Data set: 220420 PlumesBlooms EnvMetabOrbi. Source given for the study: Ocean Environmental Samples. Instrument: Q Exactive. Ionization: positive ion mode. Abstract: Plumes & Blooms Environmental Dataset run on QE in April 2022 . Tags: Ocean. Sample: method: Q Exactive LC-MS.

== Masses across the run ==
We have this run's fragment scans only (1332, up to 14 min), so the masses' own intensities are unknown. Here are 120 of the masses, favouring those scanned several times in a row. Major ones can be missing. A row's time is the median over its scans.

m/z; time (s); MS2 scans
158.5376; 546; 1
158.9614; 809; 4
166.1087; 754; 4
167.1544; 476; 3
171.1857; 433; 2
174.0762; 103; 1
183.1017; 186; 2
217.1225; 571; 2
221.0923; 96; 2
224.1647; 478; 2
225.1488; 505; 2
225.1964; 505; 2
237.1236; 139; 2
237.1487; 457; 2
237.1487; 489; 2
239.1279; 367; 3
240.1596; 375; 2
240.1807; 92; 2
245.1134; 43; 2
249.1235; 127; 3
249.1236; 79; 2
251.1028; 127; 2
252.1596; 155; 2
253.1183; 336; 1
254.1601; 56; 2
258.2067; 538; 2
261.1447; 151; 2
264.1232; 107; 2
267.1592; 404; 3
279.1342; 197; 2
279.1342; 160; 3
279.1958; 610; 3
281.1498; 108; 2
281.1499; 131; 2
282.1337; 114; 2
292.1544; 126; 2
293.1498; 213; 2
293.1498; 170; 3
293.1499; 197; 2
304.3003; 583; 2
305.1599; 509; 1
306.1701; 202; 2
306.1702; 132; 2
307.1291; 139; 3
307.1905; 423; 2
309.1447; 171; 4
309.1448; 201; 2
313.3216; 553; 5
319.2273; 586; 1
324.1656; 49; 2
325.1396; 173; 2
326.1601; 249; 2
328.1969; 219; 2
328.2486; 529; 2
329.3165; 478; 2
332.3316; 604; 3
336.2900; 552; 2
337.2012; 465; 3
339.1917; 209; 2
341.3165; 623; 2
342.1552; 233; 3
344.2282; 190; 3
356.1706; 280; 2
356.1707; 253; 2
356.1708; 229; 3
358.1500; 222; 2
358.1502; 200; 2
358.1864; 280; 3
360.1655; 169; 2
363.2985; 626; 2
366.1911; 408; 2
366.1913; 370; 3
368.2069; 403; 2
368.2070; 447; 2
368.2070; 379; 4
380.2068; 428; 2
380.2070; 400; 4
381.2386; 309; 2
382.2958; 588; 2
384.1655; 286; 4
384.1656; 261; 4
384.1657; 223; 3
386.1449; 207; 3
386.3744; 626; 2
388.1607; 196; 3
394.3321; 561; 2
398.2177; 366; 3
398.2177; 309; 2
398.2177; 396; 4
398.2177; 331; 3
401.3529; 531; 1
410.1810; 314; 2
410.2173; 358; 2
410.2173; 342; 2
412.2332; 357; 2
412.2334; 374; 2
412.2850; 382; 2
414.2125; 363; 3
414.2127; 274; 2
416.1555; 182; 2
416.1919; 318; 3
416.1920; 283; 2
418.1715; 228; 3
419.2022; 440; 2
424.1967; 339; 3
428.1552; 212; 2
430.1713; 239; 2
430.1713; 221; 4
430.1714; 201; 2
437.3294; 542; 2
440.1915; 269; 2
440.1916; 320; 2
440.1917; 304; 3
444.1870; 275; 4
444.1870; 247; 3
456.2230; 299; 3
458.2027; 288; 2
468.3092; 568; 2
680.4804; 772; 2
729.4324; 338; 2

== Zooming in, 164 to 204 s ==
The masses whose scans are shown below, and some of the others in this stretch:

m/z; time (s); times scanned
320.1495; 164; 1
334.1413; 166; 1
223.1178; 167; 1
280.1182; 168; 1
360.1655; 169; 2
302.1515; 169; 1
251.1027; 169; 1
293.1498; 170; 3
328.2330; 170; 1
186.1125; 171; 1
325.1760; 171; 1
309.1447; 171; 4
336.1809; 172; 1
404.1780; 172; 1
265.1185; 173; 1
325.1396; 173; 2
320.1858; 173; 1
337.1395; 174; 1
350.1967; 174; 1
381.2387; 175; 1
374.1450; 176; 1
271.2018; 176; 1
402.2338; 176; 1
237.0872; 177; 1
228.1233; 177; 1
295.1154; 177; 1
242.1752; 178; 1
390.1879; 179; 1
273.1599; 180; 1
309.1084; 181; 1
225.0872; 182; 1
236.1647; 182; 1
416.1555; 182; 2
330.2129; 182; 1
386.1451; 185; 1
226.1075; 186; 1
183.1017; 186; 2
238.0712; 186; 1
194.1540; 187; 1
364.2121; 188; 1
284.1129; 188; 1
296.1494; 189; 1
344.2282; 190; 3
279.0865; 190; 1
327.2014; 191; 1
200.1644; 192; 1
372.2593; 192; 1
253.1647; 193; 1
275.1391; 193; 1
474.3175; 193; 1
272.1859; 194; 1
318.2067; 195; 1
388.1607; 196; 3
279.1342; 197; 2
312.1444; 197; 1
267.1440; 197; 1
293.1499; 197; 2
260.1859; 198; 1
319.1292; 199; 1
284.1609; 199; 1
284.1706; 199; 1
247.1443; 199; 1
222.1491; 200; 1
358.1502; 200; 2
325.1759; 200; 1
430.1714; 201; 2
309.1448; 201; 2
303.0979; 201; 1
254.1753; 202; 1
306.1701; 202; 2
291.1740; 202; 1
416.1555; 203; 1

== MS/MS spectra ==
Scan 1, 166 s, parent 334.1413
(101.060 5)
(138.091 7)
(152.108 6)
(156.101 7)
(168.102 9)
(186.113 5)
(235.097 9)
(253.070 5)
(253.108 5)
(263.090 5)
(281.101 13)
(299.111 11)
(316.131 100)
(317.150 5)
Precursor loses H2O to 316.131. By mass alone: 168.102 C9H14NO2+, 138.091 C8H12NO+. Candidate ion formulas, none certain: C19H21NNaO3+ 0.10.

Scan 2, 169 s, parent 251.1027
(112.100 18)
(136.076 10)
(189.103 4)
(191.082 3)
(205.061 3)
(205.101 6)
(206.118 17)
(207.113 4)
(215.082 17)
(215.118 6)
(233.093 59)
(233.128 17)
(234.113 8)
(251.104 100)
Tentative composition C12H15N2O4+.

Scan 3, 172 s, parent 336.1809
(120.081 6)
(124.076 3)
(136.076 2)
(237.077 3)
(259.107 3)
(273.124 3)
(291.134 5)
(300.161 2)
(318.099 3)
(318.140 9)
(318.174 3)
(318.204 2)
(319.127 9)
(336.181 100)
Tentative composition C18H26NO5+.

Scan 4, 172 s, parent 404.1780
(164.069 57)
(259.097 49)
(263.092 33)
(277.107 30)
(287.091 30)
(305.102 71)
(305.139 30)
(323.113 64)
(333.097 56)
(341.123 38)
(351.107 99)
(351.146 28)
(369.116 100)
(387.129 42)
Likely metal adduct ion.

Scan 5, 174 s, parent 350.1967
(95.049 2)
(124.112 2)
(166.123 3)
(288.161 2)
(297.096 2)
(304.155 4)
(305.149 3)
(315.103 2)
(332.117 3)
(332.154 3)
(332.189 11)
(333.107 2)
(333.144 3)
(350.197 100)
Tentative composition C19H28NO5+. A better scan would help confirm this.

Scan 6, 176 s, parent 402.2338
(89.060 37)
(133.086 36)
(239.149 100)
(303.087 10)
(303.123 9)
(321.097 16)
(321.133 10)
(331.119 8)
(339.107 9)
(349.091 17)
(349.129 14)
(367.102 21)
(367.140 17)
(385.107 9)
Ion C16H36NO10+, likely [M+NH4]+ of C16H32O10; structure open. Class: Organooxygen compounds.
Peak formulas, by exact mass:
239.149 C10H23O6+ loss of C6H13NO4
133.086 C6H13O3+
89.060 C4H9O2+

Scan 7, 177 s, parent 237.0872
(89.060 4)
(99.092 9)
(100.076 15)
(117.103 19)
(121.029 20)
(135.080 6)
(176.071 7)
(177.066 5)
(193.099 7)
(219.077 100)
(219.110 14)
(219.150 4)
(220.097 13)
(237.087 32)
Ion C11H13N2O4+, likely [M+H]+ of C11H12N2O4; structure open.
Peak formulas, by exact mass:
237.087 C11H13N2O4+ precursor
219.077 C11H11N2O3+ loss of H2O
177.066 C9H9N2O2+ loss of C2H4O2
176.071 C10H10NO2+ loss of CH3NO2
135.080 C9H11O+ loss of C2H2N2O3
121.029 C7H5O2+ loss of C4H8N2O2
100.076 C5H10NO+ loss of C6H3NO3
89.060 C4H9O2+ loss of C7H4N2O2

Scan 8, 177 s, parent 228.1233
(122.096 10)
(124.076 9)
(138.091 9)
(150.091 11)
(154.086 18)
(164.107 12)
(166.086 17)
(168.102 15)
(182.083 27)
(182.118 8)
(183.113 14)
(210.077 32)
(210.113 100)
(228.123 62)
Ion C11H18NO4+, likely [M+H]+ of C11H17NO4; structure open.
Peak formulas, by exact mass:
228.123 C11H18NO4+ precursor
210.113 C11H16NO3+ loss of H2O
182.118 C10H16NO2+ loss of CH2O2
168.102 C9H14NO2+ loss of C2H4O2
166.086 C9H12NO2+ loss of C2H6O2
164.107 C10H14NO+ loss of CH2O2 + H2O
154.086 C8H12NO2+ loss of C3H6O2
150.091 C9H12NO+ loss of C2H6O3
138.091 C8H12NO+ loss of C3H6O3
124.076 C7H10NO+ loss of C4H8O3
122.096 C8H12N+ loss of C3H6O4

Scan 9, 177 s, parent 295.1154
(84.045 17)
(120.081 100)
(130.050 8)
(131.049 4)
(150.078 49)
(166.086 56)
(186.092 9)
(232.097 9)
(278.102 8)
By mass alone: 166.086 C9H12NO2+, 150.078 C6H8N5+, 130.050 C5H8NO3+, 120.081 C8H10N+, 84.045 C4H6NO+. Candidate ion formulas, none certain: C11H15N6O4+ 0.10.

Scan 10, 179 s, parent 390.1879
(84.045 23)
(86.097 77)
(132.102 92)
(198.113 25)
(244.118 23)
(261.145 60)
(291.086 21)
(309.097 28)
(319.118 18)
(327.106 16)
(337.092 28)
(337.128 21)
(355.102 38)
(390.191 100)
Precursor loses C5H7NO3 to 261.145. By mass alone: 132.102 C6H14NO2+, 86.097 C5H12N+, 84.045 C4H6NO+.

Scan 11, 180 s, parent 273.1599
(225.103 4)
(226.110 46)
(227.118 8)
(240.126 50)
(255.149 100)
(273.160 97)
Ion C16H21N2O2+, likely [M+H]+ of C16H20N2O2; structure open.
Peak formulas, by exact mass:
273.160 C16H21N2O2+ precursor
255.149 C16H19N2O+ loss of H2O
240.126 C15H16N2O+•
227.118 C14H15N2O+ loss of C2H6O
226.110 C14H14N2O+•

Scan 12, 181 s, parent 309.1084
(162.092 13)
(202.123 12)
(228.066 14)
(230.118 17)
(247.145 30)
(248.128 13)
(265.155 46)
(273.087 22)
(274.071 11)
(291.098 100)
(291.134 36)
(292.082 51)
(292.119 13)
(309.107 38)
Tentative composition C14H17N2O6+.
Peak formulas, by exact mass:
309.107 C14H17N2O6+ precursor
292.082 C14H14NO6+ loss of NH3
291.098 C14H15N2O5+ loss of H2O
274.071 C14H12NO5+ loss of H2O + NH3
273.087 C14H13N2O4+ loss of 2 H2O
228.066 C13H10NO3+
202.123 C13H16NO+ loss of CHNO5
162.092 C10H12NO+ loss of C4H5NO5

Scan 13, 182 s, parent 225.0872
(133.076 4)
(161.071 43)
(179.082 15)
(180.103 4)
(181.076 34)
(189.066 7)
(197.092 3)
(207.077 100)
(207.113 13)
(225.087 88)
Ion C10H13N2O4+, likely [M+H]+ of C10H12N2O4; structure open.
Peak formulas, by exact mass:
225.087 C10H13N2O4+ precursor
207.077 C10H11N2O3+ loss of H2O
189.066 C10H9N2O2+ loss of 2 H2O
179.082 C9H11N2O2+ loss of CH2O2
161.071 C9H9N2O+ loss of CH2O2 + H2O
133.076 C8H9N2+ loss of C2H4O4

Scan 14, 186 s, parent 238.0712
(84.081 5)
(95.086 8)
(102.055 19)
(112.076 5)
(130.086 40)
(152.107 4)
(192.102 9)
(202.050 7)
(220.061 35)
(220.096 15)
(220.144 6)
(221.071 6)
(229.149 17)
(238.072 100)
Ion C11H12NO5+, likely [M+H]+ of C11H11NO5; structure open.

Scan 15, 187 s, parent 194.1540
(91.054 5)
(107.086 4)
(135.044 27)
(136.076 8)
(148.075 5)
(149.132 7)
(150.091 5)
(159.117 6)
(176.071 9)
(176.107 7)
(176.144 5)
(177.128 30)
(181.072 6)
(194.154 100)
Ion C12H20NO+, likely [M+H]+ of C12H19NO; structure open.
Peak formulas, by exact mass:
194.154 C12H20NO+ precursor
177.128 C12H17O+ loss of NH3
176.144 C12H18N+ loss of H2O
159.117 C12H15+ loss of H2O + NH3
150.091 C9H12NO+ loss of C3H8
149.132 C11H17+ loss of CH3NO
136.076 C8H10NO+ loss of C4H10
107.086 C8H11+ loss of C4H9NO
91.054 C7H7+ loss of C5H13NO

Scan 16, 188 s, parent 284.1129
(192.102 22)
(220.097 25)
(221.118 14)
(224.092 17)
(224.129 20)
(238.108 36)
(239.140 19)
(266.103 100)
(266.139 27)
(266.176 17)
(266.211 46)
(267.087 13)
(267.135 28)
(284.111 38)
Ion formula C13H18NO6+; adduct and structure open.
Peak formulas, by exact mass:
284.111 C13H18NO6+ precursor
267.087 C13H15O6+ loss of NH3
266.103 C13H16NO5+ loss of H2O
238.108 C12H16NO4+ loss of CH2O2
224.092 C11H14NO4+ loss of C2H4O2
220.097 C12H14NO3+ loss of CH2O2 + H2O
192.102 C11H14NO2+ loss of C2H4O4
Ranked candidates for C13H17NO6 [M+H]+:
COc1ncc(C)cc1CCC(O)(CC(=O)O)C(=O)O (0.29)
none of these (0.71)

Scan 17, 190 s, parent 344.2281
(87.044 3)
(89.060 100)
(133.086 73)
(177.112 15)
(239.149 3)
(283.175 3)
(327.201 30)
heptaethylene glycol, OCCOCCOCCOCCOCCOCCOCCO; C14H30O8, [M+NH4]+. No standard was run. Class: Organooxygen compounds.
Peak formulas, by exact mass:
327.201 C14H31O8+ loss of NH3
177.112 C8H17O4+
133.086 C6H13O3+
89.060 C4H9O2+
Ranked candidates for C14H30O8 [M+NH4]+:
heptaethylene glycol, OCCOCCOCCOCCOCCOCCOCCO (0.96)
none of these (0.04)

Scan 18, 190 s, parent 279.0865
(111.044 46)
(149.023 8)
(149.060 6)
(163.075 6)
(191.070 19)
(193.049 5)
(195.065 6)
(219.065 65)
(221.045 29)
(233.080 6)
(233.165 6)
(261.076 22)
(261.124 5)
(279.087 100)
Ion C14H15O6+, likely [M+H]+ of C14H14O6; structure open.
Peak formulas, by exact mass:
279.087 C14H15O6+ precursor
261.076 C14H13O5+ loss of H2O
233.080 C13H13O4+ loss of CH2O2
221.045 C11H9O5+ loss of C3H6O
219.065 C12H11O4+ loss of C2H4O2
195.065 C10H11O4+ loss of C4H4O2
193.049 C10H9O4+ loss of C4H6O2
191.070 C11H11O3+ loss of C3H4O3
163.075 C10H11O2+ loss of C4H4O4
149.060 C9H9O2+ loss of C5H6O4
149.023 C8H5O3+ loss of C6H10O3
111.044 C6H7O2+ loss of C8H8O4

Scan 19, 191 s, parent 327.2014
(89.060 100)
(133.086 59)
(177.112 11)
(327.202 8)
Elutes with scan 17, and together they fit one molecule, C14H30O8, as [M+NH4]+ there and [M+H]+ here. The ion is then C14H31O8+.
Peak formulas, by exact mass:
327.202 C14H31O8+ precursor
177.112 C8H17O4+ loss of C6H14O4
133.086 C6H13O3+ loss of C8H18O5
89.060 C4H9O2+

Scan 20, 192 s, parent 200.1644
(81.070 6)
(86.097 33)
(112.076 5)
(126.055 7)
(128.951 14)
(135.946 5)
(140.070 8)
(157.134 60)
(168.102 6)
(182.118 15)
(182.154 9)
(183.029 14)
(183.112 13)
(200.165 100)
Tentative composition C11H22NO2+. May be an in-source fragment.

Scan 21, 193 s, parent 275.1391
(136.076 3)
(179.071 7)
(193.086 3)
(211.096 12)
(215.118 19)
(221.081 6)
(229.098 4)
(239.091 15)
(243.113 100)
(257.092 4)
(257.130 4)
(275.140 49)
Ion formula C15H19N2O3+; adduct and structure open.
Peak formulas, by exact mass:
275.140 C15H19N2O3+ precursor
257.130 C15H17N2O2+ loss of H2O
243.113 C14H15N2O2+ loss of CH4O
215.118 C13H15N2O+ loss of C2H4O2
179.071 C10H11O3+ loss of C5H8N2

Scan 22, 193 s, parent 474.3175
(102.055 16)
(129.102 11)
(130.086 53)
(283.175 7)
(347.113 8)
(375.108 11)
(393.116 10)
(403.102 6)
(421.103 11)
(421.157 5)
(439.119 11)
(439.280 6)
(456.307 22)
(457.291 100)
Tentative composition C23H44N3O7+.
Peak formulas, by exact mass:
457.291 C23H41N2O7+ loss of NH3
456.307 C23H42N3O6+ loss of H2O
439.280 C23H39N2O6+ loss of H2O + NH3
283.175 C12H27O7+ loss of C11H17N3
130.086 C6H12NO2+
129.102 C6H13N2O+
102.055 C4H8NO2+

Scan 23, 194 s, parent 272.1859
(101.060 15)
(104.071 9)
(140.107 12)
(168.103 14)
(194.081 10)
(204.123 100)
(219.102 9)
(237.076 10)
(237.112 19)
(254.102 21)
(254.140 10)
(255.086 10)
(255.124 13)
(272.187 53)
Ion formula C14H26NO4+; adduct and structure open.
Peak formulas, by exact mass:
272.187 C14H26NO4+ precursor
204.123 C9H18NO4+ loss of C5H8
168.103 C9H14NO2+ loss of C5H12O2
140.107 C8H14NO+ loss of C6H12O3
104.071 C4H10NO2+ loss of C10H16O2
101.060 C5H9O2+ loss of C9H17NO2

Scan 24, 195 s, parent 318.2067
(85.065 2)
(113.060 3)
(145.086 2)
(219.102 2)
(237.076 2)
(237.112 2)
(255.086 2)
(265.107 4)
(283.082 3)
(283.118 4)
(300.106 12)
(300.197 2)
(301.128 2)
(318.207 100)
Tentative composition C19H28NO3+.

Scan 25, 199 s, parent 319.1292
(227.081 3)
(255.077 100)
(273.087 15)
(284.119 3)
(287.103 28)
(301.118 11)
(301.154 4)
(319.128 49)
Tentative composition C16H19N2O5+.
Peak formulas, by exact mass:
319.128 C16H19N2O5+ precursor
301.118 C16H17N2O4+ loss of H2O
287.103 C15H15N2O4+ loss of CH4O
273.087 C14H13N2O4+ loss of C2H6O
255.077 C14H11N2O3+

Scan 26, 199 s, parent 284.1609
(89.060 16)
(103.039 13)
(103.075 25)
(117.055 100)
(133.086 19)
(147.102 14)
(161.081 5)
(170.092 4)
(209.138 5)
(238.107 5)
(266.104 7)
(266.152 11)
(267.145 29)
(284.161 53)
By mass alone: 147.102 C7H15O3+, 133.086 C6H13O3+, 117.055 C5H9O3+, 103.075 C5H11O2+, 103.039 C4H7O3+, 89.060 C4H9O2+.

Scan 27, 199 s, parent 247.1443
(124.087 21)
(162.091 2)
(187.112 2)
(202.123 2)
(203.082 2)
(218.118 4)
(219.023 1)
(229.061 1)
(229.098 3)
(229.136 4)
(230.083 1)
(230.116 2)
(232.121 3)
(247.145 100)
Ion formula C14H19N2O2+; adduct and structure open. A better scan would help confirm this.

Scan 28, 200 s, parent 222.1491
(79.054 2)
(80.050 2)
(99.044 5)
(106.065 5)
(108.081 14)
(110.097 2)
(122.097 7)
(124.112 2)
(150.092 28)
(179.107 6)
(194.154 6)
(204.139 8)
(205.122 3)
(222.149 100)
Ion formula C13H20NO2+; adduct and structure open.
Peak formulas, by exact mass:
222.149 C13H20NO2+ precursor
205.122 C13H17O2+ loss of NH3
204.139 C13H18NO+ loss of H2O
194.154 C12H20NO+ loss of CO
179.107 C11H15O2+ loss of C2H5N
150.092 C9H12NO+ loss of C4H8O
124.112 C8H14N+ loss of C5H6O2
122.097 C8H12N+ loss of C5H8O2
110.097 C7H12N+ loss of C6H8O2
108.081 C7H10N+ loss of C6H10O2
106.065 C7H8N+ loss of C6H12O2
99.044 C5H7O2+ loss of C8H13N
80.050 C5H6N+ loss of C8H14O2
79.054 C6H7+ loss of C7H13NO2

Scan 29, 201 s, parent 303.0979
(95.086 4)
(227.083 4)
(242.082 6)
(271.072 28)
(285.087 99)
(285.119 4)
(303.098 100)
Tentative composition C15H15N2O5+.
Peak formulas, by exact mass:
303.098 C15H15N2O5+ precursor
285.087 C15H13N2O4+ loss of H2O
271.072 C14H11N2O4+ loss of CH4O
242.082 C14H12NO3+ loss of CH3NO2

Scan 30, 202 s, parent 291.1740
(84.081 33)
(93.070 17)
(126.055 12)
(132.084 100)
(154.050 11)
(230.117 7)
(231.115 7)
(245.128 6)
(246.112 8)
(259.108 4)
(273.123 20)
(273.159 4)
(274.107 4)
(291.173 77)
Ion C13H27N2O3S+, likely [M+H]+ of C13H26N2O3S; structure open. Class: Carboxylic acids and derivatives.
Peak formulas, by exact mass:
291.173 C13H27N2O3S+ precursor
154.050 C7H8NO3+
132.084 C6H14NS+ loss of C7H13NO3
126.055 C6H8NO2+
93.070 C7H9+
84.081 C5H10N+

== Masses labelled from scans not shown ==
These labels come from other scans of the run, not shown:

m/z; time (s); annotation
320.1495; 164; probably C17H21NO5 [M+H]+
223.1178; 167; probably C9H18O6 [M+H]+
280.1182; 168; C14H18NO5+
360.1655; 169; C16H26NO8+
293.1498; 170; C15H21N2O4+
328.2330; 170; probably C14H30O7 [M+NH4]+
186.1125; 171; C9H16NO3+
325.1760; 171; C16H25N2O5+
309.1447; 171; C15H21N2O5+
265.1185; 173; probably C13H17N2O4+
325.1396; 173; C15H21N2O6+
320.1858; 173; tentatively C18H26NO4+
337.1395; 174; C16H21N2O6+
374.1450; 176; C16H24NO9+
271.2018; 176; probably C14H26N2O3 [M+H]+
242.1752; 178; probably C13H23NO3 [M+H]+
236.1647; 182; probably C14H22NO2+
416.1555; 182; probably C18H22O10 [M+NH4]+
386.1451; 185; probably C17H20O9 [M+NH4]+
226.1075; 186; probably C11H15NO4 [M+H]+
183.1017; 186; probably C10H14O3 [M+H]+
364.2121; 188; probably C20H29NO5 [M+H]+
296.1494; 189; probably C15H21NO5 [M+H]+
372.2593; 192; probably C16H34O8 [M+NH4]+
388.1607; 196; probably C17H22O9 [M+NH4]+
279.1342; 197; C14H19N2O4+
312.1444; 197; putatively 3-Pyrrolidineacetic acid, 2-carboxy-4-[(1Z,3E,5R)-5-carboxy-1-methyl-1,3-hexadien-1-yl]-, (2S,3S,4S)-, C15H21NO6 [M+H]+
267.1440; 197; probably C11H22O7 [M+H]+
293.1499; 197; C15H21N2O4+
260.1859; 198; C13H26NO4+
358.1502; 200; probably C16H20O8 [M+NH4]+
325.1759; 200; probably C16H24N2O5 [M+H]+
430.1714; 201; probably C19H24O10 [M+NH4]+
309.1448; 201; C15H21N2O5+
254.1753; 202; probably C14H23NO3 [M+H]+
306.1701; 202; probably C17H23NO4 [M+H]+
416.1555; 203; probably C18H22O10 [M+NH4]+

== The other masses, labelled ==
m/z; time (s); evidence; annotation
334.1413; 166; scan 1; unknown
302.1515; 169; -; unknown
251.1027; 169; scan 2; tentatively C12H15N2O4+
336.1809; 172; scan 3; tentatively C18H26NO5+
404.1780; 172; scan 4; probably a metal adduct ion
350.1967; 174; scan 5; tentatively C19H28NO5+
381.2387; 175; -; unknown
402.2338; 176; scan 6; probably C16H32O10 [M+NH4]+
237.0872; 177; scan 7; probably C11H12N2O4 [M+H]+
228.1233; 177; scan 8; probably C11H17NO4 [M+H]+
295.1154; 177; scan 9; unknown
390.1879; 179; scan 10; unknown
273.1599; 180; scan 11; probably C16H20N2O2 [M+H]+
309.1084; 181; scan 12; tentatively C14H17N2O6+
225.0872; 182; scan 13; probably C10H12N2O4 [M+H]+
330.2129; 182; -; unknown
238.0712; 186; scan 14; probably C11H11NO5 [M+H]+
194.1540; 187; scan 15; probably C12H19NO [M+H]+
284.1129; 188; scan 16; C13H18NO6+
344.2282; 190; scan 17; heptaethylene glycol, C14H30O8 [M+NH4]+, usually a lab contaminant
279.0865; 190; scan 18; probably C14H14O6 [M+H]+
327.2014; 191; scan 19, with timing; probably [M+H]+ of the molecule that gives 344.2282 (heptaethylene glycol), usually a lab contaminant
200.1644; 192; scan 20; tentatively C11H22NO2+
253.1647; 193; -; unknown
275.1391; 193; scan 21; C15H19N2O3+
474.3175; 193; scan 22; tentatively C23H44N3O7+
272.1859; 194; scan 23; C14H26NO4+
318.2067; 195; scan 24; tentatively C19H28NO3+
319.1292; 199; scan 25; tentatively C16H19N2O5+
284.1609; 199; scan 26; unknown
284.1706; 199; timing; probably [M+NH4]+ of the molecule that gives 267.1440 (C11H22O7)
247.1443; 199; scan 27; probably C14H19N2O2+
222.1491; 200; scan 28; C13H20NO2+
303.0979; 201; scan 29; tentatively C15H15N2O5+
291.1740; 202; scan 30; probably C13H26N2O3S [M+H]+

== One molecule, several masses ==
- At 190 s, 2 masses probably come from one molecule, heptaethylene glycol (C14H30O8), usually a lab contaminant: 344.2282 [M+NH4]+ and 327.2014 [M+H]+.
- At 197 s, 2 masses probably come from one molecule, C11H22O7: 267.1440 [M+H]+ and 284.1706 [M+NH4]+.